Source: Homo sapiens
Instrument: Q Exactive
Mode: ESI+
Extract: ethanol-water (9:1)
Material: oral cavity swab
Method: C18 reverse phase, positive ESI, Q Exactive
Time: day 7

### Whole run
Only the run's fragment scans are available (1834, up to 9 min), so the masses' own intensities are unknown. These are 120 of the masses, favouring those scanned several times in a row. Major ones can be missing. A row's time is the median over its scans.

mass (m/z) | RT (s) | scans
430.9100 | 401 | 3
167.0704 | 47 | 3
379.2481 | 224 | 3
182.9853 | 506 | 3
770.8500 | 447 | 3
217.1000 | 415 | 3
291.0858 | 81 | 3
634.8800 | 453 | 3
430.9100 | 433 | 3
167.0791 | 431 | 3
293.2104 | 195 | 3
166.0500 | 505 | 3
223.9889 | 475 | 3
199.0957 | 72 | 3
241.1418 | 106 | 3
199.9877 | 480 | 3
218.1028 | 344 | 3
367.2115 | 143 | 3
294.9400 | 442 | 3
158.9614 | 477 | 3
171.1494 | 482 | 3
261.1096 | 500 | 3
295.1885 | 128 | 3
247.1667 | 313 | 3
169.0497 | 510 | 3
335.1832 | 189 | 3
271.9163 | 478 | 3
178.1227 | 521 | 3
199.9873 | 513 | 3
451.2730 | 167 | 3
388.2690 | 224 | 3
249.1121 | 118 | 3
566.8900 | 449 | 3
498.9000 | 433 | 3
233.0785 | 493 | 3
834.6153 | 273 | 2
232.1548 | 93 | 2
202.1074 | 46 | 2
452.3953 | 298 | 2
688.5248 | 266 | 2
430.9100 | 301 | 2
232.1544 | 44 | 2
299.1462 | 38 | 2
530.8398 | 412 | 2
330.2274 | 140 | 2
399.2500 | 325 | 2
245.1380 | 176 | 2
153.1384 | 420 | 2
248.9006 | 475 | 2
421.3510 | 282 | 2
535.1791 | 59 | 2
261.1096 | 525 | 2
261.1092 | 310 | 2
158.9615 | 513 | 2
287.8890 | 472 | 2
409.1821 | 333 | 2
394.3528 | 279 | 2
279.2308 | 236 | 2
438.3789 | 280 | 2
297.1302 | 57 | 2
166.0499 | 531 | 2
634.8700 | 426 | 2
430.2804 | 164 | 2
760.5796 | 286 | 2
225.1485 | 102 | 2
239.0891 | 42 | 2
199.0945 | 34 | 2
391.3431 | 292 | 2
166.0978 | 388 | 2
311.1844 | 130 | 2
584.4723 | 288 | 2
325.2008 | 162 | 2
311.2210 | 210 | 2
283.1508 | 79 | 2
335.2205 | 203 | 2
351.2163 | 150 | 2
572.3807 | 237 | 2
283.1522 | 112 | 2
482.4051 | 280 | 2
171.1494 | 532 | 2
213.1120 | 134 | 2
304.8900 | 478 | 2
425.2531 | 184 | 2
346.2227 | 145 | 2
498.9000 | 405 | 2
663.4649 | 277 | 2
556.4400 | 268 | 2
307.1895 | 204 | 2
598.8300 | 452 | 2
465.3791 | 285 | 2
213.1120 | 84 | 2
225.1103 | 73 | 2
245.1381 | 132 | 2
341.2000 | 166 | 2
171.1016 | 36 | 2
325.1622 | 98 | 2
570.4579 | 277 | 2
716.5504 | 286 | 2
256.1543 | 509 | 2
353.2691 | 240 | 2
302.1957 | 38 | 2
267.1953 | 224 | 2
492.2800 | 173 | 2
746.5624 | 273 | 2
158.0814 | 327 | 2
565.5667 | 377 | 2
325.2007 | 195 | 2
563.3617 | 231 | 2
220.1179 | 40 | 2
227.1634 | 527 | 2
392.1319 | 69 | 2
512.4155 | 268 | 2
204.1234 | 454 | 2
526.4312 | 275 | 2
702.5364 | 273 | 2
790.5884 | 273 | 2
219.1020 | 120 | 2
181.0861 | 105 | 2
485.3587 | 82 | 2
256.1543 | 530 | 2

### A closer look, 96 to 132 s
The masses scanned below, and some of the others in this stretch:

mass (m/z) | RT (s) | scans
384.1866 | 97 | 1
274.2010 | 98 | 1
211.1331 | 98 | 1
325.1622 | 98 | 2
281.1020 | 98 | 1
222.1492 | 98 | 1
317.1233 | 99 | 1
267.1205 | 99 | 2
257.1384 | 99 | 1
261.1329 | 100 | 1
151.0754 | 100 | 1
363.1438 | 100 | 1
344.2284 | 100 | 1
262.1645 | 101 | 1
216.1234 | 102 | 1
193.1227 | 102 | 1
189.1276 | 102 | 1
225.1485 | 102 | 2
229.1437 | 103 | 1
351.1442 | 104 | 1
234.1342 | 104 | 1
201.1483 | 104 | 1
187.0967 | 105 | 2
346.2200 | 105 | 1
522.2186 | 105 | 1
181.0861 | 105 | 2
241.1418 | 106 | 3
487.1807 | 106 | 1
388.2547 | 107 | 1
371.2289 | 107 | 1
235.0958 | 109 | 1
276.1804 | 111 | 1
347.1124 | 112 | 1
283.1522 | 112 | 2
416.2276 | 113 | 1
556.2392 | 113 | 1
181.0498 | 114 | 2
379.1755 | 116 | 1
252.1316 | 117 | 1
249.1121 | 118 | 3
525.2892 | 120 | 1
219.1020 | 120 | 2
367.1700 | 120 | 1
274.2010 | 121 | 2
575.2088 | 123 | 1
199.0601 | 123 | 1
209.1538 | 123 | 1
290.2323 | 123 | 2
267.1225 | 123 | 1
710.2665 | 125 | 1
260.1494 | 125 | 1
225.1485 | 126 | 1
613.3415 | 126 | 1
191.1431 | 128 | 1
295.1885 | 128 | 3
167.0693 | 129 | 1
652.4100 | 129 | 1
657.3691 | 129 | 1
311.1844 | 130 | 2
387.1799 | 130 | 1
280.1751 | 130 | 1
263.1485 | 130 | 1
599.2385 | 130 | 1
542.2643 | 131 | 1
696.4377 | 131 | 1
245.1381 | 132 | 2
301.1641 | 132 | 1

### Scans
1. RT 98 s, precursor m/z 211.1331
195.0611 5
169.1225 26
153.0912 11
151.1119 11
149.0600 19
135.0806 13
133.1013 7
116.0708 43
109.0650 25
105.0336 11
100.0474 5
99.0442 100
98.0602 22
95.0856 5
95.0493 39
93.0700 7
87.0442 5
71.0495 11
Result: The ion is C12H19O3+.
Peaks:
71.0495 = C4H7O+
87.0442 = C4H7O2+
93.0700 = C7H9+
95.0493 = C6H7O+
95.0856 = C7H11+
99.0442 = C5H7O2+
105.0336 = C7H5O+
109.0650 = C7H9O+
133.1013 = C10H13+
135.0806 = C9H11O+
149.0600 = C9H9O2+
151.1119 = C10H15O+
153.0912 = C9H13O2+
169.1225 = C10H17O2+

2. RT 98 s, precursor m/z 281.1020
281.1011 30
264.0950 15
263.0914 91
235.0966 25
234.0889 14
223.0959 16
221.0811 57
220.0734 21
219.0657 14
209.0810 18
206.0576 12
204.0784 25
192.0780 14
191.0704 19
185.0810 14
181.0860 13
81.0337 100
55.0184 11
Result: The ion is C14H17O6+.
Peaks:
55.0184 = C3H3O+
81.0337 = C5H5O+
181.0860 = C10H13O3+
185.0810 = C9H13O4+
191.0704 = C11H11O3+
192.0780 = C11H12O3+•
204.0784 = C12H12O3+•
206.0576 = C11H10O4+•
209.0810 = C11H13O4+
219.0657 = C12H11O4+
220.0734 = C12H12O4+•
221.0811 = C12H13O4+
223.0959 = C12H15O4+
234.0889 = C13H14O4+•
235.0966 = C13H15O4+
263.0914 = C14H15O5+
281.1011 = precursor

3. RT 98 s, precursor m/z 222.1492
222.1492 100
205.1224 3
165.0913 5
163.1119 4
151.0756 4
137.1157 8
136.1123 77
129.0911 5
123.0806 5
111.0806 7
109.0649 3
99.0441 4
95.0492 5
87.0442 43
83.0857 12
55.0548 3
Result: The ion is C13H20NO2+.
Peaks:
55.0548 = C4H7+
83.0857 = C6H11+
87.0442 = C4H7O2+
95.0492 = C6H7O+
99.0441 = C5H7O2+
109.0649 = C7H9O+
111.0806 = C7H11O+
129.0911 = C7H13O2+
136.1123 = C9H14N+
151.0756 = C9H11O2+
163.1119 = C11H15O+
165.0913 = C10H13O2+
205.1224 = C13H17O2+
222.1492 = precursor

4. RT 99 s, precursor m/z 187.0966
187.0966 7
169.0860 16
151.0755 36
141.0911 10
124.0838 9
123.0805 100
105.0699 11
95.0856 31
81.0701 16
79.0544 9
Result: The ion is C9H15O4+.
Peaks:
79.0544 = C6H7+
81.0701 = C6H9+
95.0856 = C7H11+
105.0699 = C8H9+
141.0911 = C8H13O2+
151.0755 = C9H11O2+
169.0860 = C9H13O3+
187.0966 = precursor

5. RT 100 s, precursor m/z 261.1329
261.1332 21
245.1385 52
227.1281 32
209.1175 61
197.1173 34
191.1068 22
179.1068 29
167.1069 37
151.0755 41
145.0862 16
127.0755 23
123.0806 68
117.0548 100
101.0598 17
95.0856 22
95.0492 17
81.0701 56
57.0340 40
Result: Tentative composition C12H21O6+.
Peaks:
57.0340 = C3H5O+
81.0701 = C6H9+
95.0492 = C6H7O+
95.0856 = C7H11+
101.0598 = C5H9O2+
117.0548 = C5H9O3+
127.0755 = C7H11O2+
145.0862 = C7H13O3+
151.0755 = C9H11O2+
167.1069 = C10H15O2+
179.1068 = C11H15O2+
197.1173 = C11H17O3+
261.1332 = precursor

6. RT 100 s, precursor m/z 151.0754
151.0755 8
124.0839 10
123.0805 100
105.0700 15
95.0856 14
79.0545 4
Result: The ion is C9H11O2+.
Peaks:
79.0545 = C6H7+
95.0856 = C7H11+
105.0700 = C8H9+
151.0755 = precursor

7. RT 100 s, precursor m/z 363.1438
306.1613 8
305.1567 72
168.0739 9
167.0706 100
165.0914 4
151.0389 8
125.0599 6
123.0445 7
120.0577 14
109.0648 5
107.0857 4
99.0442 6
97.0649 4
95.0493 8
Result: Likely formula C19H22O7 ([M+H]+, ion C19H23O7+). A better scan would help confirm this.
Peaks:
95.0493 = C6H7O+
97.0649 = C6H9O+
99.0442 = C5H7O2+
107.0857 = C8H11+
109.0648 = C7H9O+
120.0577 = C8H8O+•
123.0445 = C7H7O2+
125.0599 = C7H9O2+
151.0389 = C8H7O3+
165.0914 = C10H13O2+
167.0706 = C9H11O3+

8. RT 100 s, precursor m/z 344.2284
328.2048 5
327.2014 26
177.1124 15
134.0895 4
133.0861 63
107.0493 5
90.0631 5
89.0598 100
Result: C14H30O8, seen as [M+NH4]+; assigned to heptaethylene glycol, OCCOCCOCCOCCOCCOCCOCCO. Class: Organooxygen compounds.
Chance of each structure for C14H30O8 [M+NH4]+:
heptaethylene glycol, OCCOCCOCCOCCOCCOCCOCCO: 0.96
none of these: 0.04
Peaks:
89.0598 = C4H9O2+ from *CCOCCO
107.0493 = C7H7O+
133.0861 = C6H13O3+ from *CCOCCOCCO
177.1124 = C8H17O4+ from *CCOCCOCCOCCO
327.2014 = C14H31O8+

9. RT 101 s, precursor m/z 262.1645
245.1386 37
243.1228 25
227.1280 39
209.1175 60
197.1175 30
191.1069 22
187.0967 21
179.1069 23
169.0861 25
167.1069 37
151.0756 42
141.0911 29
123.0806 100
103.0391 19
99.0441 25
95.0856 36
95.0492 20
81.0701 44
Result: Likely formula C12H20O5 ([M+NH4]+, ion C12H24NO5+).
Peaks:
81.0701 = C6H9+
95.0492 = C6H7O+
95.0856 = C7H11+
99.0441 = C5H7O2+
103.0391 = C4H7O3+
141.0911 = C8H13O2+
151.0756 = C9H11O2+
167.1069 = C10H15O2+
169.0861 = C9H13O3+
179.1069 = C11H15O2+
187.0967 = C9H15O4+
191.1069 = C12H15O2+
197.1175 = C11H17O3+
209.1175 = C12H17O3+
227.1280 = C12H19O4+
245.1386 = C12H21O5+

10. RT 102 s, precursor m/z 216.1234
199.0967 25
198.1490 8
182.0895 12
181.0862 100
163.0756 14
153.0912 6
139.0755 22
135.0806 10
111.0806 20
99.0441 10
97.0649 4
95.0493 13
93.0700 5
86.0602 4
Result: Likely formula C10H14O4 ([M+NH4]+, ion C10H18NO4+).
Chance of each structure for C10H14O4 [M+NH4]+:
1-(2-methyl-5-oxooxolan-2-yl)pentane-1,4-dione, CC(=O)CCC(=O)C1(C)CCC(=O)O1: 0.15
5-methyl-5-[(5-oxooxolan-2-yl)methyl]oxolan-2-one, CC1(CC2CCC(=O)O2)CCC(=O)O1: 0.03
none of these: 0.82
Peaks:
93.0700 = C7H9+
95.0493 = C6H7O+
97.0649 = C6H9O+
99.0441 = C5H7O2+
111.0806 = C7H11O+
135.0806 = C9H11O+
139.0755 = C8H11O2+
153.0912 = C9H13O2+
163.0756 = C10H11O2+
181.0862 = C10H13O3+
199.0967 = C10H15O4+

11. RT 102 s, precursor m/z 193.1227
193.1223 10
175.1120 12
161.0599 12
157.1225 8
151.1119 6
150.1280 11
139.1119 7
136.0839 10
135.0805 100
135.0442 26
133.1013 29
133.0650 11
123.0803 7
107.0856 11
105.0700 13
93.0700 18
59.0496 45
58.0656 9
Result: The ion is C12H17O2+.
Peaks:
59.0496 = C3H7O+
93.0700 = C7H9+
105.0700 = C8H9+
107.0856 = C8H11+
133.0650 = C9H9O+
133.1013 = C10H13+
135.0442 = C8H7O2+
135.0805 = C9H11O+
139.1119 = C9H15O+
151.1119 = C10H15O+
175.1120 = C12H15O+
193.1223 = precursor

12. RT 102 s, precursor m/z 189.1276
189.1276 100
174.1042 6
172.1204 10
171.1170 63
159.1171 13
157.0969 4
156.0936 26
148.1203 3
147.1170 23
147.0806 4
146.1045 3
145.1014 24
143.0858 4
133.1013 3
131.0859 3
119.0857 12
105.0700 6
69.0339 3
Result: The ion is C13H17O+.
Peaks:
69.0339 = C4H5O+
105.0700 = C8H9+
119.0857 = C9H11+
131.0859 = C10H11+
133.1013 = C10H13+
143.0858 = C11H11+
145.1014 = C11H13+
147.0806 = C10H11O+
147.1170 = C11H15+
156.0936 = C12H12+•
159.1171 = C12H15+
171.1170 = C13H15+
189.1276 = precursor

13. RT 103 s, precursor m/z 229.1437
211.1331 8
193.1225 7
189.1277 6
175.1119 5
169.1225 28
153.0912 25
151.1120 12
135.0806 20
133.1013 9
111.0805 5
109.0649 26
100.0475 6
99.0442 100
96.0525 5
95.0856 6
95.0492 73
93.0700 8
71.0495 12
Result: Likely formula C12H20O4 ([M+H]+, ion C12H21O4+).
Peaks:
71.0495 = C4H7O+
93.0700 = C7H9+
95.0492 = C6H7O+
95.0856 = C7H11+
99.0442 = C5H7O2+
109.0649 = C7H9O+
111.0805 = C7H11O+
133.1013 = C10H13+
135.0806 = C9H11O+
151.1120 = C10H15O+
153.0912 = C9H13O2+
169.1225 = C10H17O2+
175.1119 = C12H15O+
193.1225 = C12H17O2+
211.1331 = C12H19O3+

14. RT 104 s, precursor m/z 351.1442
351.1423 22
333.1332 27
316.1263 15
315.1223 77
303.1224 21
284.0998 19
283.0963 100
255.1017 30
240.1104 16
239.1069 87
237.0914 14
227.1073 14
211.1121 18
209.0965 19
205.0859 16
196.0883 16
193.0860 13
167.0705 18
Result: Level 4: C18H23O7+.
Peaks:
167.0705 = C9H11O3+
193.0860 = C11H13O3+
196.0883 = C14H12O+•
205.0859 = C12H13O3+
209.0965 = C15H13O+
211.1121 = C15H15O+
227.1073 = C15H15O2+
237.0914 = C16H13O2+
239.1069 = C16H15O2+
255.1017 = C16H15O3+
283.0963 = C17H15O4+
303.1224 = C17H19O5+
315.1223 = C18H19O5+
333.1332 = C18H21O6+
351.1423 = precursor

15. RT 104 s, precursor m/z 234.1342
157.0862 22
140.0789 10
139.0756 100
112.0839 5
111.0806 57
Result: Likely formula C10H16O5 ([M+NH4]+, ion C10H20NO5+).
Peaks:
111.0806 = C7H11O+
139.0756 = C8H11O2+
157.0862 = C8H13O3+

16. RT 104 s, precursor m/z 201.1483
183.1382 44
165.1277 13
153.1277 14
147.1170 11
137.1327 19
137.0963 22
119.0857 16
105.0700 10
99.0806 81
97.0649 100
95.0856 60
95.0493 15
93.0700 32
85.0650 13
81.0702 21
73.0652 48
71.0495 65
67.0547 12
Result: Likely formula C11H20O3 ([M+H]+, ion C11H21O3+).
Peaks:
67.0547 = C5H7+
71.0495 = C4H7O+
73.0652 = C4H9O+
81.0702 = C6H9+
85.0650 = C5H9O+
93.0700 = C7H9+
95.0493 = C6H7O+
95.0856 = C7H11+
97.0649 = C6H9O+
99.0806 = C6H11O+
105.0700 = C8H9+
119.0857 = C9H11+
137.0963 = C9H13O+
137.1327 = C10H17+
147.1170 = C11H15+
153.1277 = C10H17O+
165.1277 = C11H17O+
183.1382 = C11H19O2+

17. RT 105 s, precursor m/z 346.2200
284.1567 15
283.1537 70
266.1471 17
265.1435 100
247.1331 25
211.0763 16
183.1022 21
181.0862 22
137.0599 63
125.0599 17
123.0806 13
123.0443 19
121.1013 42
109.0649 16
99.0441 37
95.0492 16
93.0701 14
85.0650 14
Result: Likely formula C17H28O6 ([M+NH4]+, ion C17H32NO6+).
Peaks:
85.0650 = C5H9O+
93.0701 = C7H9+
95.0492 = C6H7O+
99.0441 = C5H7O2+
109.0649 = C7H9O+
121.1013 = C9H13+
123.0443 = C7H7O2+
125.0599 = C7H9O2+
137.0599 = C8H9O2+
181.0862 = C10H13O3+
183.1022 = C10H15O3+
247.1331 = C15H19O3+
265.1435 = C15H21O4+
283.1537 = C15H23O5+

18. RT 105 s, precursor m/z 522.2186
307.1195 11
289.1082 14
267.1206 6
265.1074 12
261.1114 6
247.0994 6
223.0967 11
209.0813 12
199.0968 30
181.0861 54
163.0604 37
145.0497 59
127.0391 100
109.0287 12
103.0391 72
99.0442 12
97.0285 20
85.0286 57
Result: Likely formula C22H32O13 ([M+NH4]+, ion C22H36NO13+).
Peaks:
85.0286 = C4H5O2+
97.0285 = C5H5O2+
99.0442 = C5H7O2+
103.0391 = C4H7O3+
109.0287 = C6H5O2+
127.0391 = C6H7O3+
145.0497 = C6H9O4+
163.0604 = C6H11O5+
181.0861 = C10H13O3+
199.0968 = C10H15O4+
209.0813 = C11H13O4+
223.0967 = C12H15O4+
261.1114 = C15H17O4+
265.1074 = C14H17O5+

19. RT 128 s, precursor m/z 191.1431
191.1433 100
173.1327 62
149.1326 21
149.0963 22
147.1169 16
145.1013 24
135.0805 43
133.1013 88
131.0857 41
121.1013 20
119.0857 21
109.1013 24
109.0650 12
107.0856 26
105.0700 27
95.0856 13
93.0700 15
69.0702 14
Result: The ion is C13H19O+.
Peaks:
69.0702 = C5H9+
93.0700 = C7H9+
95.0856 = C7H11+
105.0700 = C8H9+
107.0856 = C8H11+
109.0650 = C7H9O+
109.1013 = C8H13+
119.0857 = C9H11+
121.1013 = C9H13+
131.0857 = C10H11+
133.1013 = C10H13+
135.0805 = C9H11O+
145.1013 = C11H13+
147.1169 = C11H15+
149.0963 = C10H13O+
149.1326 = C11H17+
173.1327 = C13H17+
191.1433 = precursor

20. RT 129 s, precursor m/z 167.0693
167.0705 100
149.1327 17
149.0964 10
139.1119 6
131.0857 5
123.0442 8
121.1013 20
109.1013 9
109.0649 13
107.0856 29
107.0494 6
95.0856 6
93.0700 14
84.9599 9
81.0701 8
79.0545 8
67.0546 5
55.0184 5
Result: The ion is C9H11O3+. May be an in-source fragment.
Peaks:
55.0184 = C3H3O+
67.0546 = C5H7+
79.0545 = C6H7+
81.0701 = C6H9+
93.0700 = C7H9+
95.0856 = C7H11+
107.0494 = C7H7O+
109.0649 = C7H9O+
123.0442 = C7H7O2+
167.0705 = precursor

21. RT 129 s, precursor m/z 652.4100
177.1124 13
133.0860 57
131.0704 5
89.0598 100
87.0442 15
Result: Level 3: C28H58O15 | [M+NH4]+ | HO-PEG14-OH or isomer | OCCOCCOCCOCCOCCOCCOCCOCCOCCOCCOCCOCCOCCOCCO.
Peaks:
87.0442 = C4H7O2+
89.0598 = C4H9O2+
131.0704 = C6H11O3+
133.0860 = C6H13O3+
177.1124 = C8H17O4+

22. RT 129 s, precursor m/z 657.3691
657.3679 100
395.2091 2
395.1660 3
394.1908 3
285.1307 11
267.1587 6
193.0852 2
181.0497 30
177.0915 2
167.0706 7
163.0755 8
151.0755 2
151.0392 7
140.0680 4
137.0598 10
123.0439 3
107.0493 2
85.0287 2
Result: Appears at about the same time as scan 21, and the two masses fit one molecule, C28H58O15, as [M+NH4]+ there and [M+Na]+ here. Likely HO-PEG14-OH, OCCOCCOCCOCCOCCOCCOCCOCCOCCOCCOCCOCCOCCOCCO (C28H58O15, [M+Na]+). A better scan would help confirm this.
Chance of each structure for C28H58O15 [M+Na]+:
HO-PEG14-OH, OCCOCCOCCOCCOCCOCCOCCOCCOCCOCCOCCOCCOCCOCCO: 0.71
none of these: 0.29
Peaks:
85.0287 = C4H5O2+
107.0493 = C7H7O+
123.0439 = C7H7O2+
137.0598 = C8H9O2+
151.0392 = C8H7O3+
151.0755 = C9H11O2+
163.0755 = C10H11O2+
167.0706 = C9H11O3+
177.0915 = C11H13O2+
181.0497 = C9H9O4+
193.0852 = C11H13O3+
267.1587 = C15H23O4+
657.3679 = precursor

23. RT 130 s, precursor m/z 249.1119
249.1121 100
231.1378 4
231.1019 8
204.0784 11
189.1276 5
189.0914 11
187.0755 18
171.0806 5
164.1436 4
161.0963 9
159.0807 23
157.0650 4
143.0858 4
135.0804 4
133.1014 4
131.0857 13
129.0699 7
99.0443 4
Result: The ion is C14H17O4+.
Peaks:
99.0443 = C5H7O2+
129.0699 = C10H9+
131.0857 = C10H11+
133.1014 = C10H13+
135.0804 = C9H11O+
143.0858 = C11H11+
157.0650 = C11H9O+
159.0807 = C11H11O+
161.0963 = C11H13O+
171.0806 = C12H11O+
187.0755 = C12H11O2+
189.0914 = C12H13O2+
204.0784 = C12H12O3+•
231.1019 = C14H15O3+
249.1121 = precursor

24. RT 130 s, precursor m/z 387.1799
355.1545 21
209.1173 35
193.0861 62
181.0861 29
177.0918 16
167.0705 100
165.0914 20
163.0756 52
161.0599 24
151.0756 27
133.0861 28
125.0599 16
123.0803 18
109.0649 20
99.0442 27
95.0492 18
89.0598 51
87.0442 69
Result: Likely formula C22H26O6 ([M+H]+, ion C22H27O6+).
Peaks:
87.0442 = C4H7O2+
95.0492 = C6H7O+
99.0442 = C5H7O2+
109.0649 = C7H9O+
125.0599 = C7H9O2+
151.0756 = C9H11O2+
161.0599 = C10H9O2+
163.0756 = C10H11O2+
165.0914 = C10H13O2+
167.0705 = C9H11O3+
177.0918 = C11H13O2+
181.0861 = C10H13O3+
193.0861 = C11H13O3+
209.1173 = C12H17O3+
355.1545 = C21H23O5+

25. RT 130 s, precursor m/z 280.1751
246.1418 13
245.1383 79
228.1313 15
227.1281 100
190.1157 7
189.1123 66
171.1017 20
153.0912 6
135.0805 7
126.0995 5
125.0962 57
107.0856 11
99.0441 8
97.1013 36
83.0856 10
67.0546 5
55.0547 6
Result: Likely formula C12H22O6 ([M+NH4]+, ion C12H26NO6+).
Peaks:
55.0547 = C4H7+
67.0546 = C5H7+
83.0856 = C6H11+
97.1013 = C7H13+
99.0441 = C5H7O2+
107.0856 = C8H11+
125.0962 = C8H13O+
135.0805 = C9H11O+
153.0912 = C9H13O2+
171.1017 = C9H15O3+
189.1123 = C9H17O4+
227.1281 = C12H19O4+
245.1383 = C12H21O5+

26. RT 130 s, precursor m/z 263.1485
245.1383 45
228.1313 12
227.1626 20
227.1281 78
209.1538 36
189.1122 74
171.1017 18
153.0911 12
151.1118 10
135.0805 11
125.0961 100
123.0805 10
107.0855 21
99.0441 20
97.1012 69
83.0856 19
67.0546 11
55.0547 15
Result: Elutes with scan 25, and together they fit one molecule, C12H22O6, as [M+NH4]+ there and [M+H]+ here. [M+H]+ of C12H22O6. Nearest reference: MG 9:1;O2; the fit is partial.
Peaks:
55.0547 = C4H7+
67.0546 = C5H7+
83.0856 = C6H11+
97.1012 = C7H13+
107.0855 = C8H11+
125.0961 = C8H13O+
135.0805 = C9H11O+
153.0911 = C9H13O2+
171.1017 = C9H15O3+
189.1122 = C9H17O4+
227.1281 = C12H19O4+
245.1383 = C12H21O5+

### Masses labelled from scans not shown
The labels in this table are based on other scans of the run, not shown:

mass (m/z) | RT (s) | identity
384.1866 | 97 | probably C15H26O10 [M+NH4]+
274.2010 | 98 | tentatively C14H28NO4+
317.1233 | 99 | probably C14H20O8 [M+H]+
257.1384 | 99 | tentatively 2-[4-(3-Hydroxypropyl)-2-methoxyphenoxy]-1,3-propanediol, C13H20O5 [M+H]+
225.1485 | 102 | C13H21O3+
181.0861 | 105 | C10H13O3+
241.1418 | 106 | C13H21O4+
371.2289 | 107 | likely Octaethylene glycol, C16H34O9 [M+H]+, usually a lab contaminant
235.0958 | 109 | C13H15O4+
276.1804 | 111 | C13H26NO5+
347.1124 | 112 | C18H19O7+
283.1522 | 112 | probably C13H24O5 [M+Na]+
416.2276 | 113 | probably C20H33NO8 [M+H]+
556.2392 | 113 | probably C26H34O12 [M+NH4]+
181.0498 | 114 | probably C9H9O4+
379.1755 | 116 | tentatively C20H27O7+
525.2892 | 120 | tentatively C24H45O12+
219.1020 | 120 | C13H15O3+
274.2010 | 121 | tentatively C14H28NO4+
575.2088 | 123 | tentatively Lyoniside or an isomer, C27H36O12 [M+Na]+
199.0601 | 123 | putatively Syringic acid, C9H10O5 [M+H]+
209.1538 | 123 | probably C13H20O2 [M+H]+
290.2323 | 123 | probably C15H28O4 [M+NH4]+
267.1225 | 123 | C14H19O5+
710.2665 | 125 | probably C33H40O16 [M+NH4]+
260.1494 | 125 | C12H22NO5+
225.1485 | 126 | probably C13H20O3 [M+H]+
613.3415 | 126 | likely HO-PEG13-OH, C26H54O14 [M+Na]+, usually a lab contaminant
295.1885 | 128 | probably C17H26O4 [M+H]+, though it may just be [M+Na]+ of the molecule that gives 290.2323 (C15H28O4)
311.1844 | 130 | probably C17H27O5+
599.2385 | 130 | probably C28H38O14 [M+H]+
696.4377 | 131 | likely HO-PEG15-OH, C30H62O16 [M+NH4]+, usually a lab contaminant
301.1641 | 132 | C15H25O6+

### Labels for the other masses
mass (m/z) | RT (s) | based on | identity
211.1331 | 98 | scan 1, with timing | probably [M+H-H2O]+ of the molecule that gives 229.1437 (C12H20O4)
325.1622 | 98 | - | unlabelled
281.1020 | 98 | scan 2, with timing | probably [M+H-2H2O]+ of the molecule that gives 317.1233 (C14H20O8)
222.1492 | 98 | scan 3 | C13H20NO2+
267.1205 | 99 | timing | probably [M+Na]+ of the molecule that gives 262.1645 (C12H20O5)
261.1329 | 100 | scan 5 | tentatively C12H21O6+
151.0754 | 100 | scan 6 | C9H11O2+
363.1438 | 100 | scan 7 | probably C19H22O7 [M+H]+
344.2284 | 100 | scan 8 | heptaethylene glycol, C14H30O8 [M+NH4]+, usually a lab contaminant
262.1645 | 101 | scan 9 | probably C12H20O5 [M+NH4]+
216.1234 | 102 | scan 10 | probably C10H14O4 [M+NH4]+
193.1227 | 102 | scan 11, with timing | probably [M+H-2H2O]+ of the molecule that gives 229.1437 (C12H20O4)
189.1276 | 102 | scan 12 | C13H17O+
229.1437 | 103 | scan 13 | probably C12H20O4 [M+H]+
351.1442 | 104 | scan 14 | C18H23O7+
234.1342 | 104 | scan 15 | probably C10H16O5 [M+NH4]+
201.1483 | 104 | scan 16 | probably C11H20O3 [M+H]+
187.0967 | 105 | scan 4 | C9H15O4+
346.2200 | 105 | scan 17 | probably C17H28O6 [M+NH4]+
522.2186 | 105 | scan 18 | probably C22H32O13 [M+NH4]+
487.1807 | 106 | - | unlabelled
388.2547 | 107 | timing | probably [M+NH4]+ of the molecule that gives 371.2289 (likely Octaethylene glycol), usually a lab contaminant
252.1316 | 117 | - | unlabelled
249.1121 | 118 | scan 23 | C14H17O4+
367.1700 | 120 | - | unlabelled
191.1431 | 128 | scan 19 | C13H19O+
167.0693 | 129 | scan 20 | C9H11O3+
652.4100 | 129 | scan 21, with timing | probably [M+NH4]+ of the molecule that gives 657.3691 (likely HO-PEG14-OH), usually a lab contaminant
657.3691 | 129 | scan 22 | likely HO-PEG14-OH, C28H58O15 [M+Na]+, usually a lab contaminant
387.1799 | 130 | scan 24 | probably C22H26O6 [M+H]+
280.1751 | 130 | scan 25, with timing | probably [M+NH4]+ of the molecule that gives 263.1485 (tentatively MG 9:1;O2 or an isomer)
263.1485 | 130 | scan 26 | tentatively MG 9:1;O2 or an isomer, C12H22O6 [M+H]+
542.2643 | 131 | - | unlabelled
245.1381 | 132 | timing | probably [M+H-H2O]+ of the molecule that gives 263.1485 (tentatively MG 9:1;O2 or an isomer)

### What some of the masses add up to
- At 99 s, 2 masses probably come from one molecule, C14H20O8: 317.1233 [M+H]+ and 281.1020 [M+H-2H2O]+.
- At 101 s, 2 masses probably come from one molecule, C12H20O5: 262.1645 [M+NH4]+ and 267.1205 [M+Na]+.
- At 103 s, 3 masses probably come from one molecule, C12H20O4: 229.1437 [M+H]+, 211.1331 [M+H-H2O]+ and 193.1227 [M+H-2H2O]+.
- At 107 s, 2 masses probably come from one molecule, likely Octaethylene glycol (C16H34O9), usually a lab contaminant: 371.2289 [M+H]+ and 388.2547 [M+NH4]+.
- At 129 s, 2 masses probably come from one molecule, likely HO-PEG14-OH (C28H58O15), usually a lab contaminant: 657.3691 [M+Na]+ and 652.4100 [M+NH4]+.
- At 130 s, 3 masses probably come from one molecule, tentatively MG 9:1;O2 or an isomer (C12H22O6): 263.1485 [M+H]+, 280.1751 [M+NH4]+ and 245.1381 [M+H-H2O]+.